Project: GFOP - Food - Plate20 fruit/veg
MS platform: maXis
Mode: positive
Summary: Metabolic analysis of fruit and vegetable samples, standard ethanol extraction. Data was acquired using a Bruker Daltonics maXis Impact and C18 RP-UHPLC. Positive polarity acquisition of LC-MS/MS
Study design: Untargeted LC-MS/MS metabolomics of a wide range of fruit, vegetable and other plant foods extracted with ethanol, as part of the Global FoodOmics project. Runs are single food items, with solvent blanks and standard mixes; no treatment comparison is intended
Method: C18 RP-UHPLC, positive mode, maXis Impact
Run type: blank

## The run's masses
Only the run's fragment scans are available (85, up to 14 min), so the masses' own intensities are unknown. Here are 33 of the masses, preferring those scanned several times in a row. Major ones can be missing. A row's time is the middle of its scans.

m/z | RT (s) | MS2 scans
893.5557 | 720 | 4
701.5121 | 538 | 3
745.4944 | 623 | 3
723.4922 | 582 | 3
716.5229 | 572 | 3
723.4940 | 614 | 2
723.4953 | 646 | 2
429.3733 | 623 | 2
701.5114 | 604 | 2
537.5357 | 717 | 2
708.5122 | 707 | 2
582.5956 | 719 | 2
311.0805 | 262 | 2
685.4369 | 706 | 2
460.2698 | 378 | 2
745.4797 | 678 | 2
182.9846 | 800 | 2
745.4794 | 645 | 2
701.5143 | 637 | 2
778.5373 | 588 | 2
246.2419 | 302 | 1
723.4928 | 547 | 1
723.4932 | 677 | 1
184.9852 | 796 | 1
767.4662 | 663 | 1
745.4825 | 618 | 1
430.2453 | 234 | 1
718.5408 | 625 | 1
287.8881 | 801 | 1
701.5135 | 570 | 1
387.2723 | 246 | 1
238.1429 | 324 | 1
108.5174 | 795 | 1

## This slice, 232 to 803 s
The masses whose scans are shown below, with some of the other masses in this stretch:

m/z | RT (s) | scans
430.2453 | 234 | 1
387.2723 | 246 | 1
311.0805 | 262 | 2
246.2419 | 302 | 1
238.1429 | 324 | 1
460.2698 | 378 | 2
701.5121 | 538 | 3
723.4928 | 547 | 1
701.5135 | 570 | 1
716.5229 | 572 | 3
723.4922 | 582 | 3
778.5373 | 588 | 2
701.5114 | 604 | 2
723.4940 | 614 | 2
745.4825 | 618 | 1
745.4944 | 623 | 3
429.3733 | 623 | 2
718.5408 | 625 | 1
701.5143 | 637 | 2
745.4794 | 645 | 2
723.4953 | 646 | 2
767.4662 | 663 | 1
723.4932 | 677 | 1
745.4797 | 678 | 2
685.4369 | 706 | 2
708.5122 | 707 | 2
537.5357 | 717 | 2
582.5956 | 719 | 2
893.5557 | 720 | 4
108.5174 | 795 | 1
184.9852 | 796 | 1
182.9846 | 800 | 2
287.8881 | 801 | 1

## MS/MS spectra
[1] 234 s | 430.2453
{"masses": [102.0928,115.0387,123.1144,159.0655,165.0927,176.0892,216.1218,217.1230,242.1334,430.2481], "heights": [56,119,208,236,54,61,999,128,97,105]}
Likely COC(=O)CCC(=O)OCCN1C(C)(C)CC(OC(=O)CCC(=O)OC)CC1(C)C (C21H35NO8, [M+H]+). Class: Carboxylic acids and derivatives.
Fragment ions: 430.2481: precursor; 216.1218: C10H18NO4+; 159.0655: C7H11O4+ from *CCOC(=O)CCC(=O)OC; 115.0387: C5H7O3+ from *C(=O)CCC(=O)OC
Candidates for C21H35NO8 [M+H]+, with the chance of each: 0.78 COC(=O)CCC(=O)OCCN1C(C)(C)CC(OC(=O)CCC(=O)OC)CC1(C)C; 0.22 not listed

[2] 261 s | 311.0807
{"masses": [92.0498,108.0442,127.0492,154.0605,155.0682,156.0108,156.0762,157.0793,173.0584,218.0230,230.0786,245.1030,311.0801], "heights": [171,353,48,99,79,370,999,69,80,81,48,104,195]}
Likely Sulfadimethoxine, COc1cc(NS(=O)(=O)c2ccc(N)cc2)nc(OC)n1 (C12H14N4O4S, [M+H]+). Class: Benzene and substituted derivatives.
Fragment ions: 311.0801: precursor; 245.1030: C12H13N4O2+ loss of H2O2S; 218.0230: C6H8N3O4S+ from *S(=O)(=O)Nc1cc(OC)nc(OC)n1; 156.0762: C6H10N3O2+ from *Nc1cc(OC)nc(OC)n1; 156.0108: C6H6NO2S+ from *S(=O)(=O)c1ccc(N)cc1; 154.0605: C6H8N3O2+ from *Nc1cc(OC)nc(OC)n1; 127.0492: C5H7N2O2+; 108.0442: C6H6NO+; 92.0498: C6H6N+ from *c1ccc(N)cc1
Candidates for C12H14N4O4S [M+H]+, with the chance of each: 0.79 Sulfadimethoxine, COc1cc(NS(=O)(=O)c2ccc(N)cc2)nc(OC)n1; 0.09 sulphamoprine, COc1cc(OC)nc(NS(=O)(=O)c2ccc(N)cc2)n1; 0.05 Sulfadoxine, COc1ncnc(NS(=O)(=O)c2ccc(N)cc2)c1OC; 0.07 not listed

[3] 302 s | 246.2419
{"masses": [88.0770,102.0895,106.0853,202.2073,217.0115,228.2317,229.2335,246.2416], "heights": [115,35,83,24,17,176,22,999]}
Ion formula C14H32NO2+; adduct and structure open. A better scan would help confirm this.
Fragment ions: 246.2416: precursor; 228.2317: C14H30NO+ loss of H2O; 106.0853: C4H12NO2+
Candidates, with the chance of each: 0.39 2-[decyl(2-hydroxyethyl)amino]ethanol, CCCCCCCCCCN(CCO)CCO as [M+H]+; 0.11 Myristic acid, CCCCCCCCCCCCCC(=O)O as [M+NH4]+; 0.50 not listed

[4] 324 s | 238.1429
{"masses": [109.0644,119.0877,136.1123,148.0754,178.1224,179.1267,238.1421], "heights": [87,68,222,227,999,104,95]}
C13H20NO3+; most likely C13H19NO3 as [M+H]+. No structure assigned.
Fragment ions: 238.1421: precursor; 178.1224: C11H16NO+ loss of C2H4O2; 148.0754: C9H10NO+ loss of C4H10O2; 136.1123: C9H14N+; 109.0644: C7H9O+

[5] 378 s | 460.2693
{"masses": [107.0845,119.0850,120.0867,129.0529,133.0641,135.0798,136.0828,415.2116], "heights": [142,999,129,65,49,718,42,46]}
Tentative composition C26H38NO6+. A better scan would help confirm this.
Fragment ions: 415.2116: C24H31O6+ loss of C2H7N; 135.0798: C9H11O+; 133.0641: C9H9O+; 119.0850: C9H11+; 107.0845: C8H11+

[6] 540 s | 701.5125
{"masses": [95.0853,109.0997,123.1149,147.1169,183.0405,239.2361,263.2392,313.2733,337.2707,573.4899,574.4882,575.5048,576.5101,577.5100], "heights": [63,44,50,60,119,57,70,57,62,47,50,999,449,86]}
[M+H]+ of C39H73O8P; a weak lead is 1-palmitoyl-2-linoleoyl-glycero-3-phosphoethanol, CCCCCC=CCC=CCCCCCCCC(=O)OC(COC(=O)CCCCCCCCCCCCCCC)COP(=O)(O)OCC or something close to it. Class: Glycerophospholipids.
Fragment ions: 575.5048: C37H67O4+; 573.4899: C37H65O4+; 313.2733: C19H37O3+; 239.2361: C16H31O+; 183.0405: C5H12O5P+; 147.1169: C11H15+; 95.0853: C7H11+

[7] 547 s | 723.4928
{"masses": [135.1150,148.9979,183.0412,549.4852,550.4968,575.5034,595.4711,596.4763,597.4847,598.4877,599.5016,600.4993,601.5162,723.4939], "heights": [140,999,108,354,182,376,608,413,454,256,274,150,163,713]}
Tentative composition C39H73NaO8P+.
Fragment ions: 723.4939: precursor; 601.5162: C37H70NaO4+; 599.5016: C37H68NaO4+; 148.9979: C2H7NaO4P+
Candidates for C39H73O8P [M+Na]+, with the chance of each: 0.27 1-palmitoyl-2-linoleoyl-glycero-3-phosphoethanol, CCCCCC=CCC=CCCCCCCCC(=O)OC(COC(=O)CCCCCCCCCCCCCCC)COP(=O)(O)OCC; 0.08 CCCCCC=CCC=CCCCCCCCC(=O)OCC(COP(=O)(O)OCC)OC(=O)CCCCCCCCCCCCCCC; 0.04 CCCCCC=CCC=CCCCCCCCC(=O)OC(COC(=O)C(C)CCCCCCCCCCCCC)COP(=O)(O)OCC; 0.03 CCCCCC=CCC=CCCCCCCCCCC(=O)OC(COC(=O)CCCCCCCCCCCCC)COP(=O)(O)OCC; 0.58 not listed

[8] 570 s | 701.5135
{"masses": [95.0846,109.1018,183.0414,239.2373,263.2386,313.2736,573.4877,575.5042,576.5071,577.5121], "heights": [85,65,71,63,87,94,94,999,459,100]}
[M+H]+ of C39H73O8P; a weak lead is 1-palmitoyl-2-linoleoyl-glycero-3-phosphoethanol, CCCCCC=CCC=CCCCCCCCC(=O)OC(COC(=O)CCCCCCCCCCCCCCC)COP(=O)(O)OCC or something close to it. Class: Glycerophospholipids.
Fragment ions: 575.5042: C37H67O4+; 573.4877: C37H65O4+; 313.2736: C19H37O3+; 263.2386: C18H31O+; 239.2373: C16H31O+; 183.0414: C5H12O5P+; 109.1018: C8H13+; 95.0846: C7H11+

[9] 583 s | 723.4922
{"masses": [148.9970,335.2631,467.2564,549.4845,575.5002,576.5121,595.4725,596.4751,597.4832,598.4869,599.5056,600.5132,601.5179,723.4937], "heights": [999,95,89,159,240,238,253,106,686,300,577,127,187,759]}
C41H72O8P+; most likely C41H71O8P as [M+H]+. No structure assigned. A better scan would help confirm this.
Fragment ions: 723.4937: precursor; 601.5179: C39H69O4+; 600.5132: C39H68O4+•; 599.5056: C39H67O4+; 576.5121: C37H68O4+•; 575.5002: C37H67O4+; 549.4845: C35H65O4+; 467.2564: C25H40O6P+

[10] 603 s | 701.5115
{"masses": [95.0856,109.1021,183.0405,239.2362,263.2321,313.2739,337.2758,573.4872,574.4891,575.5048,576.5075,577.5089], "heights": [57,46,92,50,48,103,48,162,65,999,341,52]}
[M+H]+ of C39H73O8P; a weak lead is 1-palmitoyl-2-linoleoyl-glycero-3-phosphoethanol, CCCCCC=CCC=CCCCCCCCC(=O)OC(COC(=O)CCCCCCCCCCCCCCC)COP(=O)(O)OCC or something close to it. Class: Glycerophospholipids.
Fragment ions: 575.5048: C37H67O4+; 573.4872: C37H65O4+; 337.2758: C21H37O3+; 313.2739: C19H37O3+; 239.2362: C16H31O+; 183.0405: C5H12O5P+; 109.1021: C8H13+; 95.0856: C7H11+

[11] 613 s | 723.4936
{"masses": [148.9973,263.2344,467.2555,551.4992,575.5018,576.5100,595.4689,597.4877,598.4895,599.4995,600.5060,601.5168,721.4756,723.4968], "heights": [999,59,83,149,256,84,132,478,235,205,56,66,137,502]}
[M+Na]+ of C39H73O8P; a weak lead is CCCCCC=CCC=CCCCCCCCC(=O)OCC(COP(=O)(O)OCC)OC(=O)CCCCCCCCCCCCCCC or something close to it. Class: Glycerophospholipids.
Fragment ions: 723.4968: precursor; 601.5168: C37H70NaO4+; 599.4995: C37H68NaO4+; 467.2555: C23H41NaO6P+; 263.2344: C16H32NaO+; 148.9973: C2H7NaO4P+

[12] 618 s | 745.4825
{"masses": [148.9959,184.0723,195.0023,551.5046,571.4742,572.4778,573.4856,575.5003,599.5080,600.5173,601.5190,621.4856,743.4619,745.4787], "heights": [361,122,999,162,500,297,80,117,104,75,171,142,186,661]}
C41H71NaO8P+; most likely C41H71O8P as [M+Na]+. No structure assigned. A better scan would help confirm this.
Fragment ions: 745.4787: precursor; 621.4856: C39H66NaO4+; 571.4742: C37H63O4+; 195.0023: C3H9NaO6P+

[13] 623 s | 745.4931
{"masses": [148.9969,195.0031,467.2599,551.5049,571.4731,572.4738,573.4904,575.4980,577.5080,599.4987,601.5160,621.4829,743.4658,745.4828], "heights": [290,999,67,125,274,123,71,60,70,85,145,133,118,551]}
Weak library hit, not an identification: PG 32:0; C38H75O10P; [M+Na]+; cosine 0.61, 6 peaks.

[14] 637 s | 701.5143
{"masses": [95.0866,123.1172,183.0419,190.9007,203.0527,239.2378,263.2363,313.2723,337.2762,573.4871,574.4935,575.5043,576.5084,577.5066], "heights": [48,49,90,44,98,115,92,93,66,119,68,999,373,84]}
[M+H]+ of C39H73O8P; a weak lead is 1-palmitoyl-2-linoleoyl-glycero-3-phosphoethanol, CCCCCC=CCC=CCCCCCCCC(=O)OC(COC(=O)CCCCCCCCCCCCCCC)COP(=O)(O)OCC or something close to it. Class: Glycerophospholipids.
Fragment ions: 575.5043: C37H67O4+; 573.4871: C37H65O4+; 313.2723: C19H37O3+; 263.2363: C18H31O+; 239.2378: C16H31O+; 183.0419: C5H12O5P+; 123.1172: C9H15+; 95.0866: C7H11+

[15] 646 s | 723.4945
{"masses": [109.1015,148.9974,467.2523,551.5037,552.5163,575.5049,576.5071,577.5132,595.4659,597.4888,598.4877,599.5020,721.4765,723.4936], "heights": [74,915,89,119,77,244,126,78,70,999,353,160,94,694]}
[M+Na]+ of C39H73O8P; a weak lead is CCCCCC=CCC=CCCCCCCCC(=O)OCC(COP(=O)(O)OCC)OC(=O)CCCCCCCCCCCCCCC or something close to it. Class: Glycerophospholipids.
Fragment ions: 723.4936: precursor; 599.5020: C37H68NaO4+; 467.2523: C23H41NaO6P+; 148.9974: C2H7NaO4P+; 109.1015: C8H13+

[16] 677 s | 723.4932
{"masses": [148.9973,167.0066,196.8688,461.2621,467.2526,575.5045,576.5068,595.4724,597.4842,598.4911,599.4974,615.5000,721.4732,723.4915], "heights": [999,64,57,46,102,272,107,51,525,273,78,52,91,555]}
[M+Na]+ of C39H73O8P; a weak lead is CCCCCC=CCC=CCCCCCCCC(=O)OCC(COP(=O)(O)OCC)OC(=O)CCCCCCCCCCCCCCC or something close to it. Class: Glycerophospholipids.
Fragment ions: 723.4915: precursor; 598.4911: C37H67NaO4+•; 467.2526: C23H41NaO6P+; 461.2621: C21H43NaO7P+; 148.9973: C2H7NaO4P+

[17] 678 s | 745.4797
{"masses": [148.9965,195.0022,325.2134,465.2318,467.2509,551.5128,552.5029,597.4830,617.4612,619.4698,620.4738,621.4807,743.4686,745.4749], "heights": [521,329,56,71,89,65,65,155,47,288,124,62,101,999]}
Elutes with scan 16, and together they fit one molecule, C39H73O8P, as [M+Na]+ there and [M+2Na-H]+ here. From this scan alone: C41H71NaO8P+; most likely C41H71O8P as [M+Na]+. No structure assigned. Class: Glycerophospholipids. A better scan would help confirm this.
Fragment ions: 551.5128: C37H68NaO+; 467.2509: C23H41NaO6P+; 195.0022: C3H9NaO6P+; 148.9965: C2H7NaO4P+

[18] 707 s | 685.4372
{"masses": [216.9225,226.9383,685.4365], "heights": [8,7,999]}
Tentative composition C42H63NaO4P+. This ion alone may not settle the call.

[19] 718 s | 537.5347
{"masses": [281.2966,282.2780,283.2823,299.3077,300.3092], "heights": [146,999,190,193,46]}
[M+H]+ of C34H68N2O2; a weak lead is N-[2-(hexadecanoylamino)ethyl]hexadecanamide, CCCCCCCCCCCCCCCC(=O)NCCNC(=O)CCCCCCCCCCCCCCC or something close to it. Class: Fatty Acyls.
Fragment ions: 299.3077: C18H39N2O+; 282.2780: C18H36NO+; 281.2966: C18H37N2+

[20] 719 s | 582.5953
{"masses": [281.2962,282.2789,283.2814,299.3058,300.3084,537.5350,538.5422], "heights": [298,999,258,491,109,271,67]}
Likely N-[2-(hexadecanoylamino)ethyl]octadecanamide, CCCCCCCCCCCCCCCCCC(=O)NCCNC(=O)CCCCCCCCCCCCCCC or a close isomer (C36H72N2O2, [M+NH4]+).
Fragment ions: 537.5350: C34H69N2O2+ loss of C2H7N; 299.3058: C18H39N2O+; 282.2789: C18H36NO+; 281.2962: C18H37N2+

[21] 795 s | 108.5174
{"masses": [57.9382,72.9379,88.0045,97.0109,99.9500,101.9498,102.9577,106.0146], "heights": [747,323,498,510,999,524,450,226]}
Reads as inorganic or metal-containing ion. A better scan would help confirm this.

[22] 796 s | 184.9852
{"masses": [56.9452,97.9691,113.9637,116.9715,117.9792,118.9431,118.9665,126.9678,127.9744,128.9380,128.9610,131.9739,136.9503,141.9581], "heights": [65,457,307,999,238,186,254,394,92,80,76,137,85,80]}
Reads as inorganic or metal-containing ion.

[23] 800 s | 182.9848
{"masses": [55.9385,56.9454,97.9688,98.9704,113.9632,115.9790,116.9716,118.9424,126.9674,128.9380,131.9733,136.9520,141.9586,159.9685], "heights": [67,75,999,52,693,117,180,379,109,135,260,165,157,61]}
Reads as inorganic or metal-containing ion.

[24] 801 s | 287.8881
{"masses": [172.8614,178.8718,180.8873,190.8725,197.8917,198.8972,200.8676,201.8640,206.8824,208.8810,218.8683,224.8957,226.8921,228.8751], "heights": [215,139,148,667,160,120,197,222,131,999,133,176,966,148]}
Reads as inorganic or metal-containing ion.

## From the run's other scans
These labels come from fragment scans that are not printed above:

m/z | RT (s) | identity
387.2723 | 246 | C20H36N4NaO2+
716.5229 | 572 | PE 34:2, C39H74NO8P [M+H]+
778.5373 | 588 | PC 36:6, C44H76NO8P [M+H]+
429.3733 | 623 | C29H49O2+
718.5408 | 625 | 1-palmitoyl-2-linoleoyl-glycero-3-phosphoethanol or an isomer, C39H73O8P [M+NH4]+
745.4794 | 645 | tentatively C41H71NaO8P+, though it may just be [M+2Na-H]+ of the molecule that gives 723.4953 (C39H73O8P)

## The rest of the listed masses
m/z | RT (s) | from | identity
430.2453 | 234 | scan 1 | likely COC(=O)CCC(=O)OCCN1C(C)(C)CC(OC(=O)CCC(=O)OC)CC1(C)C, C21H35NO8 [M+H]+, usually a lab contaminant
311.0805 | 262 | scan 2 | likely Sulfadimethoxine, C12H14N4O4S [M+H]+, often an added standard
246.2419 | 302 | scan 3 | probably C14H32NO2+
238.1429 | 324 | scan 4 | probably C13H19NO3 [M+H]+
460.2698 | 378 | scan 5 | tentatively C26H38NO6+
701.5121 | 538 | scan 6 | tentatively 1-palmitoyl-2-linoleoyl-glycero-3-phosphoethanol or an isomer, C39H73O8P [M+H]+
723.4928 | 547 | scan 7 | tentatively C39H73NaO8P+
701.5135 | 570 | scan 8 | tentatively 1-palmitoyl-2-linoleoyl-glycero-3-phosphoethanol or an isomer, C39H73O8P [M+H]+
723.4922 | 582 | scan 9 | probably C41H71O8P [M+H]+
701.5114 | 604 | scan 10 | tentatively 1-palmitoyl-2-linoleoyl-glycero-3-phosphoethanol or an isomer, C39H73O8P [M+H]+
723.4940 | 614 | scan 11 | tentatively CCCCCC=CCC=CCCCCCCCC(=O)OCC(COP(=O)(O)OCC)OC(=O)CCCCCCCCCCCCCCC or an isomer, C39H73O8P [M+Na]+
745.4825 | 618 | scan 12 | probably C41H71O8P [M+Na]+
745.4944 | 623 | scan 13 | no label
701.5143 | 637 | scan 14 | tentatively 1-palmitoyl-2-linoleoyl-glycero-3-phosphoethanol or an isomer, C39H73O8P [M+H]+
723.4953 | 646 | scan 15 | tentatively CCCCCC=CCC=CCCCCCCCC(=O)OCC(COP(=O)(O)OCC)OC(=O)CCCCCCCCCCCCCCC or an isomer, C39H73O8P [M+Na]+
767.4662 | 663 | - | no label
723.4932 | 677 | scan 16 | tentatively CCCCCC=CCC=CCCCCCCCC(=O)OCC(COP(=O)(O)OCC)OC(=O)CCCCCCCCCCCCCCC or an isomer, C39H73O8P [M+Na]+
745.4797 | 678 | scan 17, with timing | probably C41H71O8P [M+Na]+, though it may just be [M+2Na-H]+ of the molecule that gives 723.4932 (C39H73O8P)
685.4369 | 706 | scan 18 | tentatively C42H63NaO4P+
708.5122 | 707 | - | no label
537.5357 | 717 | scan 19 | tentatively N-[2-(hexadecanoylamino)ethyl]hexadecanamide or an isomer, C34H68N2O2 [M+H]+, usually a lab contaminant
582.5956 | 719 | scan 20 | likely N-[2-(hexadecanoylamino)ethyl]octadecanamide or an isomer, C36H72N2O2 [M+NH4]+, usually a lab contaminant
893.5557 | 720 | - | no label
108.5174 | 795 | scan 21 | probably an inorganic or metal-containing ion
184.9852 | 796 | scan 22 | probably an inorganic or metal-containing ion
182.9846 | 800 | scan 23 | probably an inorganic or metal-containing ion
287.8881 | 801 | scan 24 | probably an inorganic or metal-containing ion